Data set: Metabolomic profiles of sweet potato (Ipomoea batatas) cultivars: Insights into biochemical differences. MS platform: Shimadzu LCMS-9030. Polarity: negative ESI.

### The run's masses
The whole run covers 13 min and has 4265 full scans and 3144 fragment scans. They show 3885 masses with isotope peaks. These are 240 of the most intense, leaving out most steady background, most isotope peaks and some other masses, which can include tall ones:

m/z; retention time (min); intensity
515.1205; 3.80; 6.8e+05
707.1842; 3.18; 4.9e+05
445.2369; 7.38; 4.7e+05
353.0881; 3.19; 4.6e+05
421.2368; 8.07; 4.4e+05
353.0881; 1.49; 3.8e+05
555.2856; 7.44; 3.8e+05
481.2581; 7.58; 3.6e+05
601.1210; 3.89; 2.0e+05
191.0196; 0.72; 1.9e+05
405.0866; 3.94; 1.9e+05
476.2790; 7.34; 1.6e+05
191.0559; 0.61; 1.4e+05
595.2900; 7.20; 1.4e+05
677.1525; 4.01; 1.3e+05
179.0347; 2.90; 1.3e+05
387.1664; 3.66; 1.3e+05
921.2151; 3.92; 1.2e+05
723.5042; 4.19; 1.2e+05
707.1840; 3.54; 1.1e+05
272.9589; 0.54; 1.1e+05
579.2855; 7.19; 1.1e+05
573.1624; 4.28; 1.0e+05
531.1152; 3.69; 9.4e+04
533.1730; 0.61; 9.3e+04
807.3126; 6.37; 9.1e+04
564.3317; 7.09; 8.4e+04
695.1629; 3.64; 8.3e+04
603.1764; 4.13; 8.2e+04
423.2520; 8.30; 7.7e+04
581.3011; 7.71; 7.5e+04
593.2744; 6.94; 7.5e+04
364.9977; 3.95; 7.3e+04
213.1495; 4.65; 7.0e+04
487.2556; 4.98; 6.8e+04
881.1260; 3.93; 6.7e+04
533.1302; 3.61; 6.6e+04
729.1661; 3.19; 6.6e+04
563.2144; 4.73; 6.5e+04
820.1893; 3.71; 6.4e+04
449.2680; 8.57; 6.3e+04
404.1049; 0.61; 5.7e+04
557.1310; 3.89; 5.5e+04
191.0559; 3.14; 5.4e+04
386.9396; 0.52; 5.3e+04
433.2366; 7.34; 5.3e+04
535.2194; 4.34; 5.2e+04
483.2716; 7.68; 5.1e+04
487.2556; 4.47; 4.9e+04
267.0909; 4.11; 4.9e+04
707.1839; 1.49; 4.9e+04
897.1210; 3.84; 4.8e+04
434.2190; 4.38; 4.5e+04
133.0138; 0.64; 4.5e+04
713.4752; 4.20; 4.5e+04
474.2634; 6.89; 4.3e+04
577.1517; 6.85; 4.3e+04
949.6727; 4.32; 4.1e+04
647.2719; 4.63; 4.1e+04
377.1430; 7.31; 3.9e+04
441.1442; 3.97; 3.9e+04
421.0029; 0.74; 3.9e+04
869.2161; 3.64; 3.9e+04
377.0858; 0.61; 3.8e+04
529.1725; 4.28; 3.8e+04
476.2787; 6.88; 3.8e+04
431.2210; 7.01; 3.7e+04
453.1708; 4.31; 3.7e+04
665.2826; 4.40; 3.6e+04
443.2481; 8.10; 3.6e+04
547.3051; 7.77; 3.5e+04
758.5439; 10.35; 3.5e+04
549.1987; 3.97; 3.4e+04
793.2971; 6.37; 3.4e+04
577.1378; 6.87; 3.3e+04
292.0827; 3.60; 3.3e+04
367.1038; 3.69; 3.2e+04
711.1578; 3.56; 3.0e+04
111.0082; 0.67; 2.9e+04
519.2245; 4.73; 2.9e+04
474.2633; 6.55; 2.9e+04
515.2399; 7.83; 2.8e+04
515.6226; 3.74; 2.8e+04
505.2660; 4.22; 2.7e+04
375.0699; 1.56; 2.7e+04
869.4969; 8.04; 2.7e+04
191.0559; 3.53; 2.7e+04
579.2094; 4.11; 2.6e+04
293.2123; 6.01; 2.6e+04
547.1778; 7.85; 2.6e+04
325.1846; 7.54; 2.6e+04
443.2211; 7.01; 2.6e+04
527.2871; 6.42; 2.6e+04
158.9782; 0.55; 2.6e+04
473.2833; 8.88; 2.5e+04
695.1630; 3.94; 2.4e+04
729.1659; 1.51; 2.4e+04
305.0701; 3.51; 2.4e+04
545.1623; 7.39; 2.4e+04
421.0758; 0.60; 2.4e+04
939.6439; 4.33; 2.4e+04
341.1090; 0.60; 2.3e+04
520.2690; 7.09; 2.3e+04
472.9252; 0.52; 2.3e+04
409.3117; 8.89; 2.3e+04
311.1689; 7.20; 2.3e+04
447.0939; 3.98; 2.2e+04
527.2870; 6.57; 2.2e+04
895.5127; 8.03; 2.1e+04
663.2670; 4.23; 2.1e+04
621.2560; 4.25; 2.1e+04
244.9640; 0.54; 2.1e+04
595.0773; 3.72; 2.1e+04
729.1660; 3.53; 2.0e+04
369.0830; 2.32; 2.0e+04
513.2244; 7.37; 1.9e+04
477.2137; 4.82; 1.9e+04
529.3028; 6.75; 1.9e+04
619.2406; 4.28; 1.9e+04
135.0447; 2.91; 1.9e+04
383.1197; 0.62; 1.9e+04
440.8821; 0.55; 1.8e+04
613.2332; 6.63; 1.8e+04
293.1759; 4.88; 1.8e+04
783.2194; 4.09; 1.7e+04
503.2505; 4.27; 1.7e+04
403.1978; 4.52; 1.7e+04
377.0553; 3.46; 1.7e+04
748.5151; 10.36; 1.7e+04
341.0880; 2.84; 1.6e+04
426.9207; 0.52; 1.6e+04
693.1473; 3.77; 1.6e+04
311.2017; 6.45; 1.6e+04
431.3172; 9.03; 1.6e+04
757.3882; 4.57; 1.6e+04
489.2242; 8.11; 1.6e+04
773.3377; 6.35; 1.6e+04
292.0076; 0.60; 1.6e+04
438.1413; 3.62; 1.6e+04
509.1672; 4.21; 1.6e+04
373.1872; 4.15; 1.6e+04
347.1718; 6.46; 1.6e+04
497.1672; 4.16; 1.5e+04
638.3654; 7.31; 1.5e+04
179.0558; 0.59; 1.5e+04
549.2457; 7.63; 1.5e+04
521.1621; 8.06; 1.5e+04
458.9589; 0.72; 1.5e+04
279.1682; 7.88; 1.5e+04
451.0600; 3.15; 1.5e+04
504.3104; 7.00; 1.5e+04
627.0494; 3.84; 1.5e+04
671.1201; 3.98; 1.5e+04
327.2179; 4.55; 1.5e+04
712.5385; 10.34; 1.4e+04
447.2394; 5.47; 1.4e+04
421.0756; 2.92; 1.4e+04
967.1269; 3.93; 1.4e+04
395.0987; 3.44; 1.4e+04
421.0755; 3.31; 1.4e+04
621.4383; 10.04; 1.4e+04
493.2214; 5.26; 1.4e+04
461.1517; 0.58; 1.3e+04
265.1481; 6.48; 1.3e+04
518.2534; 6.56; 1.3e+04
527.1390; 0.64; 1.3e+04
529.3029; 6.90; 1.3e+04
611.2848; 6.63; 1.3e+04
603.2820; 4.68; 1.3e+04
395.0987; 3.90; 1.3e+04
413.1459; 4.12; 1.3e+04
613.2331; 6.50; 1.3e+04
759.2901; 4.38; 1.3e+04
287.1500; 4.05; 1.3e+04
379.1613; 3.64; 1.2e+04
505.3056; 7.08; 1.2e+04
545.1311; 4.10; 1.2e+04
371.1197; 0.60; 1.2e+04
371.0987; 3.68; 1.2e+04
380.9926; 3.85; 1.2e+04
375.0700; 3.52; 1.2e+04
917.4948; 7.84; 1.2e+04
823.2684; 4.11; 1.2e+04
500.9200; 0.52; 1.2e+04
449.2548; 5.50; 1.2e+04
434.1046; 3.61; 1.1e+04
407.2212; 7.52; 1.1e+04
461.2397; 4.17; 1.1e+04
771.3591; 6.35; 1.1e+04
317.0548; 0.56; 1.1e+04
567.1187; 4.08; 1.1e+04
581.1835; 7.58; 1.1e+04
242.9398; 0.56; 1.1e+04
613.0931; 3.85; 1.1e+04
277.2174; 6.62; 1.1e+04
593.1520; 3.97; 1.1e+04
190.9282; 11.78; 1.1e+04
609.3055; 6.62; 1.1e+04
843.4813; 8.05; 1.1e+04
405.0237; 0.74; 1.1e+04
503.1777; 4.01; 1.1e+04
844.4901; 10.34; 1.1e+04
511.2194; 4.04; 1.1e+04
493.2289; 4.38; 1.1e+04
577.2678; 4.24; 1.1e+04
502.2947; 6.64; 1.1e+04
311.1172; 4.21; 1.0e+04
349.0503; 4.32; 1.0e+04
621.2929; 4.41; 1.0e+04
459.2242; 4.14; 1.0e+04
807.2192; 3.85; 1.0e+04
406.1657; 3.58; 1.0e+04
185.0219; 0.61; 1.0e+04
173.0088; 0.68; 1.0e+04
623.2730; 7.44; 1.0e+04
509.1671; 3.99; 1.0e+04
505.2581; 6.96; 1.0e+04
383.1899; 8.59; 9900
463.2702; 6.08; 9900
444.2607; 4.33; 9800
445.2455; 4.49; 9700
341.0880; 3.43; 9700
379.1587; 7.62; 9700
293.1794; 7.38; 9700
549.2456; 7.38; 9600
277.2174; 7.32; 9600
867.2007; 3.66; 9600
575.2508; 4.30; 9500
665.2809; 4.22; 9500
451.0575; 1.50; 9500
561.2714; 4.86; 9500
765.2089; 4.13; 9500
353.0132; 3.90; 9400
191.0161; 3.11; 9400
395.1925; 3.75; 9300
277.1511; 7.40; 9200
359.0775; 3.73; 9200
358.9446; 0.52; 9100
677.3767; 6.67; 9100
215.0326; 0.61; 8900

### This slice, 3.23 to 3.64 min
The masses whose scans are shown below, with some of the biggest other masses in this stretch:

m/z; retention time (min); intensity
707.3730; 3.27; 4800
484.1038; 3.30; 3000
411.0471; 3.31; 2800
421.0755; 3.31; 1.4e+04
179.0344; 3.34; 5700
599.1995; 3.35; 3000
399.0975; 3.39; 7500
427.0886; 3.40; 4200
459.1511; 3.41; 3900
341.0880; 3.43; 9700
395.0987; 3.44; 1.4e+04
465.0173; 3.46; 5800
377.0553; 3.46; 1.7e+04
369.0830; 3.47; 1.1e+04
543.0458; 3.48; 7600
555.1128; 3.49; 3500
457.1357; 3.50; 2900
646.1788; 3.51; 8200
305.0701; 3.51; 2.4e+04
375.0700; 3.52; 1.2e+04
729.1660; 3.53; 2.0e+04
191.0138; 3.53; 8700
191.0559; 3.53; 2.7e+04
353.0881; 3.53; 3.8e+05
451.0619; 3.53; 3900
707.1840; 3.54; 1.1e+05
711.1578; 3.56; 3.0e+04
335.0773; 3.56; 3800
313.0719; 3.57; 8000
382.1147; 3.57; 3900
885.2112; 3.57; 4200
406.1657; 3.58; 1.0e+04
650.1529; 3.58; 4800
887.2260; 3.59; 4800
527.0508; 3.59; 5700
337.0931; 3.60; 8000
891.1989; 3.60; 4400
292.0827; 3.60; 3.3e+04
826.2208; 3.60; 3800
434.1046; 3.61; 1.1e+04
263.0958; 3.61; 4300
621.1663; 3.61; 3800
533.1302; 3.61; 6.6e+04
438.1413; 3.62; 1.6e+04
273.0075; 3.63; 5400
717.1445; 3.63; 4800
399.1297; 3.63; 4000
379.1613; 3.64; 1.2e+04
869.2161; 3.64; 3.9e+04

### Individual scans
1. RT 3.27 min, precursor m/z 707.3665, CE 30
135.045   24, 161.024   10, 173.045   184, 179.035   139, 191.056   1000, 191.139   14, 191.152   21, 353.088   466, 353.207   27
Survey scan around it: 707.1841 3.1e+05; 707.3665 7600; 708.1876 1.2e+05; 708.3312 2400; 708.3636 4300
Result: Candidate ion formulas, none certain: C38H51N4O9-, score 0.17. The spectrum may be mixed.

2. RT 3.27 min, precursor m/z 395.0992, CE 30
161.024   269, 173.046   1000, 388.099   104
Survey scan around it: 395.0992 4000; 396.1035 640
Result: Tentative composition C18H19O10-.
Peak assignments:
  161.024 C9H5O3-
  173.046 C7H9O5-
Candidates for C18H20O10 [M-H]-, with the chance of each:
  CC(=O)OC1C(O)CC(O)(C(=O)O)CC1OC(=O)C=Cc1ccc(O)c(O)c1, p=0.22
  none of these, p=0.78

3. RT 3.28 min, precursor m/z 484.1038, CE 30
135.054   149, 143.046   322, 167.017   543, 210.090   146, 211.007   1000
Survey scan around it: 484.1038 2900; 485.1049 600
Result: Likely formula C19H23N3O10S ([M-H]-, ion C19H22N3O10S-).
Peak assignments:
  143.046 C5H7N2O3-
  167.017 C8H7O2S-
  210.090 C11H14O4-•
  211.007 C9H7O4S-

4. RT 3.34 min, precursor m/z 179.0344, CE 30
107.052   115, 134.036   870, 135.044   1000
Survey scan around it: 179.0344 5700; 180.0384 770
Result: Composition C9H7O4-; not identified further. May be an in-source fragment.
Peak assignments:
  134.036 C8H6O2-•
  135.044 C8H7O2- (CO2 lost)

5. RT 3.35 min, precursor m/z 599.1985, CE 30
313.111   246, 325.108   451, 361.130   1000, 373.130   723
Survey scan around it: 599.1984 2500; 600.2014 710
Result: Likely formula C26H34O13 ([M+HCOO]-, ion C27H35O15-).
Peak assignments:
  325.108 C19H17O5-
  361.130 C19H21O7-
  373.130 C20H21O7-

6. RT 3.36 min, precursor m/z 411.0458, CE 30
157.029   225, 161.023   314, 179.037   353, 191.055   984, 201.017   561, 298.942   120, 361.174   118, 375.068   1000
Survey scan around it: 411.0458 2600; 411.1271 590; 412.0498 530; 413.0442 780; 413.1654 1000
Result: Losses from the precursor: HCl to 375.068. Candidate ion formulas, none certain: C14H20ClN2O6S2-, score 0.09.

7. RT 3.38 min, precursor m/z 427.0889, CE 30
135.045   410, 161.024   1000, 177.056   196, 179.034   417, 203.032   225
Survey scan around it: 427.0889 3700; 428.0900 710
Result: Likely formula C18H20O12 ([M-H]-, ion C18H19O12-).
Peak assignments:
  135.045 C8H7O2-
  161.024 C9H5O3-
  177.056 C10H9O3-
Candidates for C18H20O12 [M-H]-, with the chance of each:
  O=C(O)CC(=O)OCC1OC(OC(=O)C=Cc2ccc(O)c(O)c2)C(O)C(O)C1O (in silico), p=0.15
  none of these, p=0.85

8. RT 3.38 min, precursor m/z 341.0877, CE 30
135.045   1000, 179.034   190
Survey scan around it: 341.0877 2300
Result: Likely Caffeic acid hexoside, O=C(C=Cc1ccc(O)c(O)c1)OC1OC(CO)C(O)C(O)C1O or a close isomer (C15H18O9, [M-H]-).
Peak assignments:
  135.045 C8H7O2-
  179.034 C9H7O4-
Candidates for C15H18O9 [M-H]-, with the chance of each:
  Caffeic acid hexoside, O=C(C=Cc1ccc(O)c(O)c1)OC1OC(CO)C(O)C(O)C1O, p=0.13
  O=C(C=Cc1ccc(O)c(O)c1)OC1C(O)C(O)C(O)C(O)C1O, p=0.05
  O=CC(OC(=O)C=Cc1ccc(O)c(O)c1)C(O)C(O)C(O)CO, p=0.05
  Glucocaffeic acid, O=C(O)C=Cc1ccc(OC2OC(CO)C(O)C(O)C2O)c(O)c1, p=0.04
  Caffeic acid 3-glucoside, O=C(O)C=Cc1ccc(O)c(OC2OC(CO)C(O)C(O)C2O)c1, p=0.03
  none of these, p=0.70

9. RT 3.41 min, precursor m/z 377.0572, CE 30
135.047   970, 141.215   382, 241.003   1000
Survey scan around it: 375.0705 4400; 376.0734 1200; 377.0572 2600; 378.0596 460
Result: Composition C14H17O10S-; not identified further.

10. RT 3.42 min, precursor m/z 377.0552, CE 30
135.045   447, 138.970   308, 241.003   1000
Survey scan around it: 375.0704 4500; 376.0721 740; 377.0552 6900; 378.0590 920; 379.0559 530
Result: Composition C14H17O10S-; not identified further.
Peak assignments:
  135.045 C8H7O2-
  138.970 C2H3O5S-
  241.003 C6H9O8S-

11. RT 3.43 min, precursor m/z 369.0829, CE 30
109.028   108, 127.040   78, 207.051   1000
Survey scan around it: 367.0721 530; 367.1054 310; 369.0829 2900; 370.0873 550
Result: Likely formula C16H18O10 ([M-H]-, ion C16H17O10-).
Peak assignments:
  127.040 C6H7O3-
  207.051 C7H11O7-
Candidates for C16H18O10 [M-H]-, with the chance of each:
  O=C(C=Cc1ccc(O)c(O)c1)OC1CC(O)(C(=O)O)C(O)C(O)C1O, p=0.12
  O=C(C=Cc1ccc(O)c(O)c1)OC1C(O)C(O)CC(O)(C(=O)O)C1O (in silico), p=0.06
  none of these, p=0.82

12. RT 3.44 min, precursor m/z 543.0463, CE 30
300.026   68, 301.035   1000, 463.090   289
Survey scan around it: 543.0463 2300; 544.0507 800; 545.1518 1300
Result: Likely formula C21H20O15S ([M-H]-, ion C21H19O15S-).
Peak assignments:
  301.035 C15H9O7-

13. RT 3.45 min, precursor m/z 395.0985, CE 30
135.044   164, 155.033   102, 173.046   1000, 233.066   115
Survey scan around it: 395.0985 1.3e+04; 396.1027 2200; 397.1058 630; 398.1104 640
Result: Tentatively CC(=O)OC1C(O)CC(O)(C(=O)O)CC1OC(=O)C=Cc1ccc(O)c(O)c1 or a related isomer (C18H20O10, [M-H]-).
Peak assignments:
  135.044 C8H7O2-
  173.046 C7H9O5-
  233.066 C9H13O7-
Candidates for C18H20O10 [M-H]-, with the chance of each:
  CC(=O)OC1C(O)CC(O)(C(=O)O)CC1OC(=O)C=Cc1ccc(O)c(O)c1, p=0.35
  CC(=O)OC1(C(=O)O)CC(O)C(OC(=O)C=Cc2ccc(O)c(O)c2)C(O)C1, p=0.06
  CC(=O)OC1CC(O)(C(=O)O)CC(O)C1OC(=O)C=Cc1ccc(O)c(O)c1 (in silico), p=0.05
  none of these, p=0.54

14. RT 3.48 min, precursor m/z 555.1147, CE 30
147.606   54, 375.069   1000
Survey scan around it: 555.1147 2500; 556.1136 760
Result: Tentative composition C25H24NaO13-. Another ion of the same compound would help confirm this.
Peak assignments:
  375.069 C16H16NaO9-

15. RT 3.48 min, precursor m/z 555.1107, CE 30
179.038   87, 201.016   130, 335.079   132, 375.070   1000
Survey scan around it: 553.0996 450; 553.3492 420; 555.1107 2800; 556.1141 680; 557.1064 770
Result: Likely formula C25H26O13 ([M+Na-2H]-, ion C25H24NaO13-). Another ion of the same compound would help confirm this.
Peak assignments:
  201.016 C9H6NaO4-
  375.070 C16H16NaO9-

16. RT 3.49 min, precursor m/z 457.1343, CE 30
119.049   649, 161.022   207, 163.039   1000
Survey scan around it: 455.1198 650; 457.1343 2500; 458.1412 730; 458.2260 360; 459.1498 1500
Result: Likely formula C20H26O12 ([M-H]-, ion C20H25O12-).
Peak assignments:
  119.049 C8H7O-
  163.039 C9H7O3-
Candidates for C20H26O12 [M-H]-, with the chance of each:
  p-Coumaric acid 4-[apiosyl-(1->2)-glucoside], O=C(O)C=Cc1ccc(OC2OC(CO)C(O)C(O)C2OC2OCC(O)(CO)C2O)cc1, p=0.13
  O=C(C=Cc1ccc(O)cc1)OC1OC(COC2OCC(O)(CO)C2O)C(O)C(O)C1O (in silico), p=0.03
  none of these, p=0.84

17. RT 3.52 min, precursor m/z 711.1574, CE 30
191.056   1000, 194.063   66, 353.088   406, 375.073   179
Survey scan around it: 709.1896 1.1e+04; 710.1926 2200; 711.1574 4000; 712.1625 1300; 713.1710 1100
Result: Likely formula C34H32O17 ([M-H]-, ion C34H31O17-).
Peak assignments:
  191.056 C7H11O6-
  353.088 C16H17O9-
  375.073 C18H15O9-

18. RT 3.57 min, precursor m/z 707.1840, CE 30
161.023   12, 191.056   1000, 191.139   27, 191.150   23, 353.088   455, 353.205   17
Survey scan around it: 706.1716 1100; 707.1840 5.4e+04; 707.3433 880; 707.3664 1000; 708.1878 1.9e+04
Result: Composition C32H35O18-; not identified further.
Peak assignments:
  191.056 C7H11O6-
  353.088 C16H17O9-

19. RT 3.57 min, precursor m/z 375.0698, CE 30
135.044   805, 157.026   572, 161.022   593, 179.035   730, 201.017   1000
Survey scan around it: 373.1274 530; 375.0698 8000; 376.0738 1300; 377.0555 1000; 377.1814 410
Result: Likely Chlorogenic Acid, O=C(C=Cc1ccc(O)c(O)c1)OC1CC(O)(C(=O)O)CC(O)C1O (C16H18O9, [M+Na-2H]-). Another ion of the same compound would help confirm this.
Peak assignments:
  161.022 C7H6NaO3-
  179.035 C9H7O4- caffeate
  201.017 C9H6NaO4-

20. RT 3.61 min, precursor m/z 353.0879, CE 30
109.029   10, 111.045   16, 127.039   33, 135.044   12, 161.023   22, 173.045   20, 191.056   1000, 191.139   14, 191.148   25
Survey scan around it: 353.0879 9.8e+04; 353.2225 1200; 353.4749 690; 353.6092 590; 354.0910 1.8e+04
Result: Elutes with scan 19, and together they fit one molecule, C16H18O9, as [M+Na-2H]- there and [M-H]- here. [M-H]-, C16H18O9, O=C(C=Cc1ccc(O)c(O)c1)OC1CC(O)(C(=O)O)CC(O)C1O, Chlorogenic Acid [level 2].
Peak assignments:
  109.029 C6H5O2- (*c1ccc(O)c(O)c1)
  111.045 C6H7O2-
  127.039 C6H7O3-
  135.044 C8H7O2- (*C=Cc1ccc(O)c(O)c1)
  161.023 C9H5O3- (*C(=O)C=Cc1ccc(O)c(O)c1)
  173.045 C7H9O5- (*C1CC(O)(C(=O)O)CC(O)C1O)
  191.056 C7H11O6- quinate

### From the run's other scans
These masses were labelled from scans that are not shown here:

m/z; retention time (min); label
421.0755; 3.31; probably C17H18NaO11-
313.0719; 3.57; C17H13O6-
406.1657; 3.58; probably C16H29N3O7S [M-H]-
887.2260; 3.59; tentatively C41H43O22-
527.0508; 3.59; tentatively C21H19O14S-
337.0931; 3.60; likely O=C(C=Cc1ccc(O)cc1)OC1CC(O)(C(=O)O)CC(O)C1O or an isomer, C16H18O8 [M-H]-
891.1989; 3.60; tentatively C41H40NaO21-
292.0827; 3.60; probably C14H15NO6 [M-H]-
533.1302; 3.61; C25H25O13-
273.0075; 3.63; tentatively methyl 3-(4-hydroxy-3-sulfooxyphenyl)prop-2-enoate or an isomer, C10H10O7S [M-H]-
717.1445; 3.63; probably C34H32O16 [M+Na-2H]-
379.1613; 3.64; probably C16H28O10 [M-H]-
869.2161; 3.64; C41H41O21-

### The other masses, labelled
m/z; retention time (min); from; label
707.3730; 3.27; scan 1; no label
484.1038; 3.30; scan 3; probably C19H23N3O10S [M-H]-
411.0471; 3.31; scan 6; no label
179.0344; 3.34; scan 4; C9H7O4-
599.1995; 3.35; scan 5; probably C26H34O13 [M+HCOO]-
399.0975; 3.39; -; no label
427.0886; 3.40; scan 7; probably C18H20O12 [M-H]-
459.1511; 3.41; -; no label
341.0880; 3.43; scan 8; likely Caffeic acid hexoside or an isomer, C15H18O9 [M-H]-
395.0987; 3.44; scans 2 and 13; tentatively CC(=O)OC1C(O)CC(O)(C(=O)O)CC1OC(=O)C=Cc1ccc(O)c(O)c1 or an isomer, C18H20O10 [M-H]-
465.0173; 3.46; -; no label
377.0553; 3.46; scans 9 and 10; probably C14H17O10S-
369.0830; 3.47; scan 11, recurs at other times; probably C16H18O10 [M-H]- (perhaps background, or a peak's tail)
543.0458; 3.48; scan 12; probably C21H20O15S [M-H]-
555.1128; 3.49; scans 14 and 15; probably C25H26O13 [M+Na-2H]-
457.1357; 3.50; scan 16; probably C20H26O12 [M-H]-
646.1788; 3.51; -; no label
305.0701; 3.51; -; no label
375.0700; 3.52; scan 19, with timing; probably [M+Na-2H]- of the molecule that gives 353.0881 (putatively Chlorogenic Acid)
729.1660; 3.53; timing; probably [2M+Na-2H]- of the molecule that gives 353.0881 (putatively Chlorogenic Acid)
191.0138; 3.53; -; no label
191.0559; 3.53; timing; probably an in-source fragment of the molecule that gives 353.0881 (putatively Chlorogenic Acid)
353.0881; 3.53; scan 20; putatively Chlorogenic Acid, C16H18O9 [M-H]-
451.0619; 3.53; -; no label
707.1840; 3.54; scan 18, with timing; probably [2M-H]- of the molecule that gives 353.0881 (putatively Chlorogenic Acid)
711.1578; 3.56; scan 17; probably C34H32O17 [M-H]-
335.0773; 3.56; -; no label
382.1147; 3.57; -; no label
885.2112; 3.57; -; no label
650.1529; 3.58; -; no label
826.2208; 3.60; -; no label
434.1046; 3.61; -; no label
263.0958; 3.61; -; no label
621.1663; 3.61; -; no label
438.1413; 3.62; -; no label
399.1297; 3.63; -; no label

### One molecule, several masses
- At 3.53 min, 5 masses probably come from one molecule, putatively Chlorogenic Acid (C16H18O9): 353.0881 [M-H]-, 375.0700 [M+Na-2H]-, 707.1840 [2M-H]-, 729.1660 [2M+Na-2H]- and 191.0559 fragment.